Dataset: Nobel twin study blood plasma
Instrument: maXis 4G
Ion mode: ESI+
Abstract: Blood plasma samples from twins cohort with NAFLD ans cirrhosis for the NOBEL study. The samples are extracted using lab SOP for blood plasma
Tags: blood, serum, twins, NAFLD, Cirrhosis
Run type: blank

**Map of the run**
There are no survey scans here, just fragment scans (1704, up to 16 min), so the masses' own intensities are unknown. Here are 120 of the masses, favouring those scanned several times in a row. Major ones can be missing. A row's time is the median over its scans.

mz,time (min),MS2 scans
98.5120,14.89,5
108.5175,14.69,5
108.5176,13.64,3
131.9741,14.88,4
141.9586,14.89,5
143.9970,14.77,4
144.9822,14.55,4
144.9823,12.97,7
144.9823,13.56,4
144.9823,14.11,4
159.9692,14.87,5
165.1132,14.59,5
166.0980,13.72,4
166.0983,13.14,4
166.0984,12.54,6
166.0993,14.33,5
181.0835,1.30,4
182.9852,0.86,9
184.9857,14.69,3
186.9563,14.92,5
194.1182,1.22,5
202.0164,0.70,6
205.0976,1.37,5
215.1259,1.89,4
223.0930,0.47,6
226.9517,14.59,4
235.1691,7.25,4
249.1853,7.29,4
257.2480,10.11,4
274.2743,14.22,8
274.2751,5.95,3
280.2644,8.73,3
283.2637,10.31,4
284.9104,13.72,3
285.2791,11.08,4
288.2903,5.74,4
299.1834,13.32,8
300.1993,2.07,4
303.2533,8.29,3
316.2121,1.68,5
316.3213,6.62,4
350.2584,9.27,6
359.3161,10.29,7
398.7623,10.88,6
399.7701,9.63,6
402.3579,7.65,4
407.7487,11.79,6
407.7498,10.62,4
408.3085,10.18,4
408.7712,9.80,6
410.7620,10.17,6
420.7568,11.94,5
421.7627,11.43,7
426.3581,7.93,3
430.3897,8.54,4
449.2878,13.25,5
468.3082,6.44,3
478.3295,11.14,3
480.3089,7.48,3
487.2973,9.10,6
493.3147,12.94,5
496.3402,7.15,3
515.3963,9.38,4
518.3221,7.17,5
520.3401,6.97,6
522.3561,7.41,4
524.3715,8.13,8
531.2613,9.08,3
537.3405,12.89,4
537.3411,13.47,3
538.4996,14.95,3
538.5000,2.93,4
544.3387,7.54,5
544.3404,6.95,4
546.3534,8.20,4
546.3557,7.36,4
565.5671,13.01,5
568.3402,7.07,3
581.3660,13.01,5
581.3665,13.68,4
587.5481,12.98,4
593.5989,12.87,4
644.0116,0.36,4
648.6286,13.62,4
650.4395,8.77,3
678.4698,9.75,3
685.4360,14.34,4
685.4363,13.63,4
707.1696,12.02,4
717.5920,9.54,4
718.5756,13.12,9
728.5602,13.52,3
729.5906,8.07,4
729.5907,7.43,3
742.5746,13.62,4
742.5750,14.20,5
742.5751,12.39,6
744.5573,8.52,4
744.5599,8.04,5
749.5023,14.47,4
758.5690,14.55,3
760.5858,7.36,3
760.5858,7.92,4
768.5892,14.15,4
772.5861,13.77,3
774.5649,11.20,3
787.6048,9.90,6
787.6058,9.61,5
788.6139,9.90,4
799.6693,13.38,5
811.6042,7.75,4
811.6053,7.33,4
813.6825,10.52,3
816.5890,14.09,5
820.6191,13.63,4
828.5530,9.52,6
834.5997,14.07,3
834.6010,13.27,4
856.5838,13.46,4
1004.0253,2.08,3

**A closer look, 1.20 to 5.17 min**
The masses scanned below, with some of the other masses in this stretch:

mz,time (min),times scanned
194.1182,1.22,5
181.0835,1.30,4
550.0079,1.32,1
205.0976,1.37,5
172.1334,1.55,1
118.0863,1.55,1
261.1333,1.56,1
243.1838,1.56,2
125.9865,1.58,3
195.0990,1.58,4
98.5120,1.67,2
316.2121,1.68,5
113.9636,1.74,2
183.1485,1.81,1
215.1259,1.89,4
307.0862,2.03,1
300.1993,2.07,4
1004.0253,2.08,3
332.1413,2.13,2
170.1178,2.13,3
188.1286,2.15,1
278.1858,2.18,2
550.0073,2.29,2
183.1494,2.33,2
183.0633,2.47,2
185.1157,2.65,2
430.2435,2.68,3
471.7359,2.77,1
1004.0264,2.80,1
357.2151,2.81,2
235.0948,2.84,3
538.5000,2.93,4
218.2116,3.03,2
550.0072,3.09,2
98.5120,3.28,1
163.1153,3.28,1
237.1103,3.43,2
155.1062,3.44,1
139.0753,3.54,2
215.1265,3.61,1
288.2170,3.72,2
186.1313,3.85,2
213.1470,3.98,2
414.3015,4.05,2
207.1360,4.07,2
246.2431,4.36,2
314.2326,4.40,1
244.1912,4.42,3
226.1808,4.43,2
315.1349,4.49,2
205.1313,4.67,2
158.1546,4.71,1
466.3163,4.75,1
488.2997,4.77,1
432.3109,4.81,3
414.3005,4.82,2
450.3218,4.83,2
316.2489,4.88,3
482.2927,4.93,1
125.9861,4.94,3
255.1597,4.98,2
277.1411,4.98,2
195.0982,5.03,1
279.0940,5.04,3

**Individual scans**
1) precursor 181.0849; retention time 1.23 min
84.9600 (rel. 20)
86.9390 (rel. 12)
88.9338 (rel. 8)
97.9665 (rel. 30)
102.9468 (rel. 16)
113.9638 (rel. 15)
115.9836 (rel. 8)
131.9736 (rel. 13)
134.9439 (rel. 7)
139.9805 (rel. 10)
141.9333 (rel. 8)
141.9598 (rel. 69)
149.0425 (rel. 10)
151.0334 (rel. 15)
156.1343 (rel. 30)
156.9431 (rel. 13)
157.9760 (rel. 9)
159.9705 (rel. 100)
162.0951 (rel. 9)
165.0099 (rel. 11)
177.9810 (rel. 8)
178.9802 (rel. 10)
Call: Likely inorganic or metal-containing ion. This scan alone may not settle the call. Estimated probability 0.65.

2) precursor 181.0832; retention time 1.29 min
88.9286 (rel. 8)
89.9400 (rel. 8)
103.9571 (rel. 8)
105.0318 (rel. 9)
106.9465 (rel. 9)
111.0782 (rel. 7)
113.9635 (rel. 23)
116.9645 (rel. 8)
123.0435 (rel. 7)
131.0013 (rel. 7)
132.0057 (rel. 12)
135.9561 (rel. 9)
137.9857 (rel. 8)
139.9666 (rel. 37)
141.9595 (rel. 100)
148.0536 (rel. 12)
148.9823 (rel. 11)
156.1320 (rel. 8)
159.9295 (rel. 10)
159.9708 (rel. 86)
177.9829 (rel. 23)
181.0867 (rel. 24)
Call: Likely inorganic or metal-containing ion. This scan alone may not settle the call. Estimated probability 0.78.

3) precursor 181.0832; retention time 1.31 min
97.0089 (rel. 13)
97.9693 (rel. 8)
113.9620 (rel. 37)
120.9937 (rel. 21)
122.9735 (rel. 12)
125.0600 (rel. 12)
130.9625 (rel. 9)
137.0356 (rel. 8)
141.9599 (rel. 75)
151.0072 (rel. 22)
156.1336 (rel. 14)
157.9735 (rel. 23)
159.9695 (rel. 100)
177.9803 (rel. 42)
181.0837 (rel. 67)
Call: Likely inorganic or metal-containing ion. Estimated probability 0.80.

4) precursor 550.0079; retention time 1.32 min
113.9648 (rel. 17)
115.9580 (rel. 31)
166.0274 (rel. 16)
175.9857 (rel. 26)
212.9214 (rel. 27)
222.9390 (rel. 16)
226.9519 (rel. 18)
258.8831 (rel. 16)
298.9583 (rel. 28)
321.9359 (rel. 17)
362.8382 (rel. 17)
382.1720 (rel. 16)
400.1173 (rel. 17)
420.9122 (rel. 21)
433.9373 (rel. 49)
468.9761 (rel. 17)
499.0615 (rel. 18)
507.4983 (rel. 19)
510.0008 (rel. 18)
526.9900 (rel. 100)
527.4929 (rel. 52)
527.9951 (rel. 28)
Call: Likely inorganic or metal-containing ion. Estimated probability 0.65.

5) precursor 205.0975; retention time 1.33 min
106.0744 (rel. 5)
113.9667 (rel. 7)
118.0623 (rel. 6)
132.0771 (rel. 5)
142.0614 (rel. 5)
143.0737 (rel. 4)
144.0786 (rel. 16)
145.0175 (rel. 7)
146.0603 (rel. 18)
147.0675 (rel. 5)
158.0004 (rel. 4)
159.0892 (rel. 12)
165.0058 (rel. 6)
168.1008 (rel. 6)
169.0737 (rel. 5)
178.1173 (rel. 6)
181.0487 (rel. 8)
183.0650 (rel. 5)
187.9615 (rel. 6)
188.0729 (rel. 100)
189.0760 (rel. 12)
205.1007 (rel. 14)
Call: Composition C11H13N2O2+; not identified further. This scan alone may not settle the call.

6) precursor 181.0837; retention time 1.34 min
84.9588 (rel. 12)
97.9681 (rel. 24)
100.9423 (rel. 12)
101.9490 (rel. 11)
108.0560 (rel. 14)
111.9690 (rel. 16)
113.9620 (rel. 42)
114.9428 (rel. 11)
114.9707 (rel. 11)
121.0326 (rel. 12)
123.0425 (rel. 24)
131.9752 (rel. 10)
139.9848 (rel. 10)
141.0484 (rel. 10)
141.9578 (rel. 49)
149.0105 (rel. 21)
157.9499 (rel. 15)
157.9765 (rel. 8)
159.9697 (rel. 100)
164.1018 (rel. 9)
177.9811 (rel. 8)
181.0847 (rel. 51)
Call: Likely inorganic or metal-containing ion. This scan alone may not settle the call. Estimated probability 0.78.

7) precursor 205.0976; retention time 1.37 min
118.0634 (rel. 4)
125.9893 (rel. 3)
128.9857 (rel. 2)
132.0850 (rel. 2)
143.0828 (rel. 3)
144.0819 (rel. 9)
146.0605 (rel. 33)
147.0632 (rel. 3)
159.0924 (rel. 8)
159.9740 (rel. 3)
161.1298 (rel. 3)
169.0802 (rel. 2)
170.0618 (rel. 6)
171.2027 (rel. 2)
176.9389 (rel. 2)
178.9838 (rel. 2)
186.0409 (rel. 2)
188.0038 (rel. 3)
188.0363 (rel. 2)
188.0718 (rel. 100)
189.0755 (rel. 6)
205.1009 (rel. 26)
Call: Likely Tryptophan, NC(Cc1c[nH]c2ccccc12)C(=O)O (C11H12N2O2, [M+H]+). This scan alone may not settle the call. Estimated probability 0.87.
Annotated peaks:
m/z 144.0819 C10H10N+ (CH3NO2 lost)
m/z 146.0605 C9H8NO+ (C2H5NO lost)
m/z 159.0924 C10H11N2+ tryptophan immonium
m/z 188.0718 C11H10NO2+ (NH3 lost)
Structure candidates for C11H12N2O2 [M+H]+, most likely first:
Tryptophan, NC(Cc1c[nH]c2ccccc12)C(=O)O 0.87
none of these 0.13

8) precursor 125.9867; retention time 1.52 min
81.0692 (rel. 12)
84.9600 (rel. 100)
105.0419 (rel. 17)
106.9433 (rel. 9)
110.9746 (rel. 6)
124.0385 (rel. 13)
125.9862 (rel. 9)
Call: Likely inorganic or metal-containing ion. Estimated probability 0.80.

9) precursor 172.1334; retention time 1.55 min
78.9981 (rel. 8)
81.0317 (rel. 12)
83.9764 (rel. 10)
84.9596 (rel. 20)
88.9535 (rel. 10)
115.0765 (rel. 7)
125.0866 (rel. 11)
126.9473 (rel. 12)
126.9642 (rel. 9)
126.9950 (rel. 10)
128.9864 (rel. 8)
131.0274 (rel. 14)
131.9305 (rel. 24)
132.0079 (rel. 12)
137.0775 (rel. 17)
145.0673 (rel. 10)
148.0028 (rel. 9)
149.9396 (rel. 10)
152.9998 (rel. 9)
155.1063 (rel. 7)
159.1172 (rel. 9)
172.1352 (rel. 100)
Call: Mass differences fit NH3 to 155.1063.

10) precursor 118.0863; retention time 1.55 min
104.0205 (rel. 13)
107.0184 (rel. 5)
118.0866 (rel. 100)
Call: Composition C5H12NO2+; not identified further. This scan alone may not settle the call.

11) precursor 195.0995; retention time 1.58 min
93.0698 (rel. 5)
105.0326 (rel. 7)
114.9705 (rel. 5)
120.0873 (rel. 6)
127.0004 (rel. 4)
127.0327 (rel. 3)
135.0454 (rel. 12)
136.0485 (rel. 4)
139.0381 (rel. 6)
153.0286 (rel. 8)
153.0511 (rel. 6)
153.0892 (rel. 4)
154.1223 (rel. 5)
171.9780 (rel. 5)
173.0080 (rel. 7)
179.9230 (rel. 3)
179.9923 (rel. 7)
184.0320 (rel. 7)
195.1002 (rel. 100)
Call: Tentative composition C9H16NaO3+. This scan alone may not settle the call.

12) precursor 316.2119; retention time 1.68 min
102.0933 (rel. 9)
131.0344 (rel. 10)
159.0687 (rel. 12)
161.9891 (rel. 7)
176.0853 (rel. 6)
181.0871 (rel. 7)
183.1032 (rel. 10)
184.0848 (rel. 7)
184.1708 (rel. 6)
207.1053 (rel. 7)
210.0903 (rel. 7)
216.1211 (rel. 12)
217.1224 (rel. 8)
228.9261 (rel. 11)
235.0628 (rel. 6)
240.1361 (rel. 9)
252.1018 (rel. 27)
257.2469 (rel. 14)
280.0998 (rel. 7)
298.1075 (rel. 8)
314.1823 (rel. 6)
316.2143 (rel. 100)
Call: Mass differences fit C5H8O4 to 184.1708.

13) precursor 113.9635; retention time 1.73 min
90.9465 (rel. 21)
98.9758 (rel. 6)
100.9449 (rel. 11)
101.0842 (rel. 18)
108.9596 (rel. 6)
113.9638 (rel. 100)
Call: Likely inorganic or metal-containing ion. Estimated probability 0.65.

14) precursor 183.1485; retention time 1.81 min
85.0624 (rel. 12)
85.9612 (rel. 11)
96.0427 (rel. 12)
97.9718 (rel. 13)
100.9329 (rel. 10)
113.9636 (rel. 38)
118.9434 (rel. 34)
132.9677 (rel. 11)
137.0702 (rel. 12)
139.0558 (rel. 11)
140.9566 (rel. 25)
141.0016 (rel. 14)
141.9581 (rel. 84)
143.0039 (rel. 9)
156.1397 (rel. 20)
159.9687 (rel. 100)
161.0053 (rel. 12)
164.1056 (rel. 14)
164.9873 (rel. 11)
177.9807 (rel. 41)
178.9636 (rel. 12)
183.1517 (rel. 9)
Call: Likely inorganic or metal-containing ion. This scan alone may not settle the call. Estimated probability 0.74.

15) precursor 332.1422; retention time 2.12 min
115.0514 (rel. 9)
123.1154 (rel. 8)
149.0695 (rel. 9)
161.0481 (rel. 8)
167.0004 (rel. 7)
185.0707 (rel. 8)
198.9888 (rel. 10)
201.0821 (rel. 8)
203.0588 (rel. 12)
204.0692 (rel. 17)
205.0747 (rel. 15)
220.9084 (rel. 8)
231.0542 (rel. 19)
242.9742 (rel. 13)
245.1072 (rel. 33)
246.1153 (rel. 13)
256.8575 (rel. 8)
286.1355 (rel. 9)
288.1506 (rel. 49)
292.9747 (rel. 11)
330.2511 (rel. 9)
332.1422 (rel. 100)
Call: C17H19FN3O3+; most likely C17H18FN3O3 as [M+H]+. No structure assigned.

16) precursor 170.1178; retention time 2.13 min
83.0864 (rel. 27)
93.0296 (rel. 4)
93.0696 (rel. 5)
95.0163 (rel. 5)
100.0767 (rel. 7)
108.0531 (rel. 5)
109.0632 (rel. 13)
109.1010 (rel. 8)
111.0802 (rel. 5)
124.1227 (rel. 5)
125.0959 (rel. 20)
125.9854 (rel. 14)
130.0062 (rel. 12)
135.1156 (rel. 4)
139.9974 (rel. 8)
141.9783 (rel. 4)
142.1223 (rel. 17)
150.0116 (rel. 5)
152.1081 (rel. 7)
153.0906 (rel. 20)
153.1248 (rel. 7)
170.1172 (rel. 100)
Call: Composition C9H16NO2+; not identified further. Estimated probability 0.97.
Annotated peaks:
m/z 83.0864 C6H11+ (C3H5NO2 lost)
m/z 93.0696 C7H9+ (C2H7NO2 lost)
m/z 100.0767 C5H10NO+ (C4H6O lost)
m/z 109.1010 C8H13+ (CH3NO2 lost)
m/z 111.0802 C7H11O+ (C2H5NO lost)
m/z 125.0959 C8H13O+ (CH3NO lost)
m/z 142.1223 C8H16NO+ (CO lost)
m/z 152.1081 C9H14NO+ (H2O lost)
m/z 153.0906 C9H13O2+ (NH3 lost)
m/z 170.1172 C9H16NO2+ precursor

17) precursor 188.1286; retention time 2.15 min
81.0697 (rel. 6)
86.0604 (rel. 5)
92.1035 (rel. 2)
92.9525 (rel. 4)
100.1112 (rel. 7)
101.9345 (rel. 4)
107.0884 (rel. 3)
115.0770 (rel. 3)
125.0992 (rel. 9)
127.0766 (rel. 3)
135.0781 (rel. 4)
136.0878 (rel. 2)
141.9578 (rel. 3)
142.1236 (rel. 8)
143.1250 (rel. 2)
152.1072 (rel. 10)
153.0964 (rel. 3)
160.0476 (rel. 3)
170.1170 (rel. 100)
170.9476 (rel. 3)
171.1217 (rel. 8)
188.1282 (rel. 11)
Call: C9H18NO3+; most likely C9H17NO3 as [M+H]+. No structure assigned. Estimated probability 0.92. Class: Fatty Acyls. This scan alone may not settle the call.
Annotated peaks:
m/z 81.0697 C6H9+
m/z 86.0604 C4H8NO+
m/z 100.1112 C6H14N+ (C3H4O3 lost)
m/z 142.1236 C8H16NO+ (CH2O2 lost)
m/z 152.1072 C9H14NO+ (2 H2O lost)
m/z 170.1170 C9H16NO2+ (H2O lost)
m/z 188.1282 C9H18NO3+ precursor
Structure candidates for C9H17NO3 [M+H]+, most likely first:
9-amino-9-oxononanoic acid, NC(=O)CCCCCCCC(=O)O 0.28
3-(2-amino-2-oxoethyl)-5-methylhexanoic acid, CC(C)CC(CC(N)=O)CC(=O)O 0.05
none of these 0.67

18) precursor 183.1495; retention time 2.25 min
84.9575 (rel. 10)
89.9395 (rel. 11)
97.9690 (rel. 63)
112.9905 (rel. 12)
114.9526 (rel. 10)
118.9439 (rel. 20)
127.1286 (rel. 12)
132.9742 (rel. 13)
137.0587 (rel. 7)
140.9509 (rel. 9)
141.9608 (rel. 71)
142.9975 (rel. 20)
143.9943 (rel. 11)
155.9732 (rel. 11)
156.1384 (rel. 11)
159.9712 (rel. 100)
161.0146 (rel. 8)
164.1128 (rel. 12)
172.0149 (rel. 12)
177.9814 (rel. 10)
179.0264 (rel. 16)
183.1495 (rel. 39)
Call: Composition C10H19N2O+; not identified further. This scan alone may not settle the call. Some main peaks are unassigned, so the spectrum may be mixed.

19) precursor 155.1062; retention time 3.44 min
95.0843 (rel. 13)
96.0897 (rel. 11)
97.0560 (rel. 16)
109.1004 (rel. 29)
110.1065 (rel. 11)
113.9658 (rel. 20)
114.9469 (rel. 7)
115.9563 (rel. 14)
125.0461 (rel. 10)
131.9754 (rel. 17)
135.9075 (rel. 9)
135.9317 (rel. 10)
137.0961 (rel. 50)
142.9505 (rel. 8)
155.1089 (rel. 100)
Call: Mass differences fit H2O to 137.0961, CH2O2 to 109.1004, C2H4O2 to 95.0843.

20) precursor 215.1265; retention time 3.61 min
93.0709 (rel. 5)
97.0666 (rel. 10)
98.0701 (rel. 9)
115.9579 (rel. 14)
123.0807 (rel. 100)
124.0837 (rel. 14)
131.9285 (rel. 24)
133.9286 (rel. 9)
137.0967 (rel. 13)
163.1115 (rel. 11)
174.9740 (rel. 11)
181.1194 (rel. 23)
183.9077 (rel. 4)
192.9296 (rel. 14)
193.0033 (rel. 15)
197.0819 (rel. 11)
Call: Low-mass fragments fit 137.0967 C9H13O+, 123.0807 C8H11O+.

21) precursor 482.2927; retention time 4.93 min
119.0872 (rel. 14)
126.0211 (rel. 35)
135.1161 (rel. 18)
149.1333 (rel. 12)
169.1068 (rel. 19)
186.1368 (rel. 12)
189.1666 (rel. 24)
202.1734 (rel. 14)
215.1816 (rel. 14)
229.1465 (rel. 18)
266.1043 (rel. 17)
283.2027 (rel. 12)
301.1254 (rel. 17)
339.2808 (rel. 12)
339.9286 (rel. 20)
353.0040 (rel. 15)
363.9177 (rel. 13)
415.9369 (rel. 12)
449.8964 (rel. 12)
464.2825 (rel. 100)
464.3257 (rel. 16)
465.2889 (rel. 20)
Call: Mass differences fit H2O to 464.2825. Low-mass fragments fit 149.1333 C11H17+.

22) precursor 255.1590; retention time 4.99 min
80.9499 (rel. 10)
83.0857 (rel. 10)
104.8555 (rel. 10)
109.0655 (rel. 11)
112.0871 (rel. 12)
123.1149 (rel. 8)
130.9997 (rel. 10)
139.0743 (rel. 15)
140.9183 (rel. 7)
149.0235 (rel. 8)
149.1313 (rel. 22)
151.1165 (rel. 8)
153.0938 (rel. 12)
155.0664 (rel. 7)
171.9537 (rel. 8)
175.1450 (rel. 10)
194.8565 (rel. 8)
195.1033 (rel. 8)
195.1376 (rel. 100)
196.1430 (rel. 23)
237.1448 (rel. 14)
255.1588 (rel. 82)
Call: Tentative composition C14H23O4+. Estimated probability 0.83.
Annotated peaks:
m/z 83.0857 C6H11+
m/z 109.0655 C7H9O+
m/z 195.1376 C12H19O2+ (C2H4O2 lost)
m/z 255.1588 C14H23O4+ precursor

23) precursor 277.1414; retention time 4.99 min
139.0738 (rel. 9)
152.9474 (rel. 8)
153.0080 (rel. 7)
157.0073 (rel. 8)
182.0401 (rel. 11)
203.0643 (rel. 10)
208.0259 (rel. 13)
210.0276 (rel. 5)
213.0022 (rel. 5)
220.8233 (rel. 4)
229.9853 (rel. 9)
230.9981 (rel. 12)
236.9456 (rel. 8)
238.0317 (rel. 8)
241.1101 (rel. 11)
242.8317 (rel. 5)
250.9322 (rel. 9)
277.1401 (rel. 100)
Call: Tentative composition C14H22NaO4+. Another ion of the same compound would help confirm this.

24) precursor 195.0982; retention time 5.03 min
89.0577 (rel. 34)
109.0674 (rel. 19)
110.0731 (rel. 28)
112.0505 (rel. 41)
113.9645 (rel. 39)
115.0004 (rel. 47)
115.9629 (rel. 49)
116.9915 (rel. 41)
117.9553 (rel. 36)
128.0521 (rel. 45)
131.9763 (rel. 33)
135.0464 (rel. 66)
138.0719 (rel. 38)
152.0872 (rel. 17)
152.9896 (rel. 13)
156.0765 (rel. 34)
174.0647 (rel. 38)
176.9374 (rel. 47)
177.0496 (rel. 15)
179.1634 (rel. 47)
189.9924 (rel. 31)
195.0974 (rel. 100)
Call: Low-mass fragments fit 156.0765 C6H10N3O2+, 112.0505 C4H6N3O+.

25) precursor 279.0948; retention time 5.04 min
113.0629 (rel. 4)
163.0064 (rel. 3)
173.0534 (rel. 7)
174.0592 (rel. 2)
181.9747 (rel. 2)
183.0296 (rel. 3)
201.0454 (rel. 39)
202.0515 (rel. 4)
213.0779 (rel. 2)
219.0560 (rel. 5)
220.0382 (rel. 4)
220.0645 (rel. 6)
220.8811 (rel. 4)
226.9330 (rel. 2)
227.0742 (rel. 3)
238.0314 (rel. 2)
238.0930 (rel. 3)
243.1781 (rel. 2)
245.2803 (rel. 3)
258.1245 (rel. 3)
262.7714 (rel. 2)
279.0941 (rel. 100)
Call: Tentative composition C18H16OP+.

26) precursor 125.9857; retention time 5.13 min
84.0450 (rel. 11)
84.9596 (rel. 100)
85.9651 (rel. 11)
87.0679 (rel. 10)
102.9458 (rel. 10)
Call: Likely inorganic or metal-containing ion. Estimated probability 0.65.

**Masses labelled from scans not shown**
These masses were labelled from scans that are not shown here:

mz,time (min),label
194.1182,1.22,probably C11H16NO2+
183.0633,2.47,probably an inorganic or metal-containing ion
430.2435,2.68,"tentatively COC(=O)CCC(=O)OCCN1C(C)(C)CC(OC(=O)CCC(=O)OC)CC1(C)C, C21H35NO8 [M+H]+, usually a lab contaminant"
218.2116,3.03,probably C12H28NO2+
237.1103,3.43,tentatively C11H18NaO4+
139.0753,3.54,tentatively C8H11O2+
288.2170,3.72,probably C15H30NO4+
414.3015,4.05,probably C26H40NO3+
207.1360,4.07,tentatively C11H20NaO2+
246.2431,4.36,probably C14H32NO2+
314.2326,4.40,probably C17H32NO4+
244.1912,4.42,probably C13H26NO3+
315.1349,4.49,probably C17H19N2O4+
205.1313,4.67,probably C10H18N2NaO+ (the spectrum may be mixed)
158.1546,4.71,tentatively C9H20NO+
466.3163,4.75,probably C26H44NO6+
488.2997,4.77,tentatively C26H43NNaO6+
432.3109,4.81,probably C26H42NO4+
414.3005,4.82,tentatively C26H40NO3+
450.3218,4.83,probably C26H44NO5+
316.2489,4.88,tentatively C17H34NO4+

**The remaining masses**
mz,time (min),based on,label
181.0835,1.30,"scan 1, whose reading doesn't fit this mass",no label
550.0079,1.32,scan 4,probably an inorganic or metal-containing ion
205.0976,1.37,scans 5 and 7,"likely Tryptophan, C11H12N2O2 [M+H]+"
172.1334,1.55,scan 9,no label
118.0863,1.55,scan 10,probably C5H12NO2+
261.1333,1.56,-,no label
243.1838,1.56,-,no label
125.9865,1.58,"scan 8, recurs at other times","probably an inorganic or metal-containing ion (perhaps background, or a peak's tail)"
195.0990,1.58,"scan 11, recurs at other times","tentatively C9H16NaO3+ (perhaps background, or a peak's tail)"
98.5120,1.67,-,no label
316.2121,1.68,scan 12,no label
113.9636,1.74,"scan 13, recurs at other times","probably an inorganic or metal-containing ion (perhaps background, or a peak's tail)"
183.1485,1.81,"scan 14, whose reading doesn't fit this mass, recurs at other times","no label (perhaps background, or a peak's tail)"
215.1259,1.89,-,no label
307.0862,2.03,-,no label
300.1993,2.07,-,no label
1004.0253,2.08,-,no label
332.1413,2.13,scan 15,probably C17H18FN3O3 [M+H]+
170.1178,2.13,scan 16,C9H16NO2+
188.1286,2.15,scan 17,probably C9H17NO3 [M+H]+
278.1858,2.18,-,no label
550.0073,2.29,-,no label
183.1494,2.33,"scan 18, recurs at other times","probably C10H19N2O+ (the spectrum may be mixed) (perhaps background, or a peak's tail)"
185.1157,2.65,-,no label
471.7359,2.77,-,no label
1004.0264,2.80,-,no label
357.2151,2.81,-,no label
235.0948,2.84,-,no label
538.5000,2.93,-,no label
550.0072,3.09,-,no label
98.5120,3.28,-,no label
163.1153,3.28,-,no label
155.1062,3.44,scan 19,no label
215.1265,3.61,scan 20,no label
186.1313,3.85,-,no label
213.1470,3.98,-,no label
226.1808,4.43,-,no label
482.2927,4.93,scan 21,no label
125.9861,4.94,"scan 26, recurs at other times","probably an inorganic or metal-containing ion (perhaps background, or a peak's tail)"
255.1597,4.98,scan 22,tentatively C14H23O4+
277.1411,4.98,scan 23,tentatively C14H22NaO4+
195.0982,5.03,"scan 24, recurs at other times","no label (perhaps background, or a peak's tail)"
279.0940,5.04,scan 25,tentatively C18H16OP+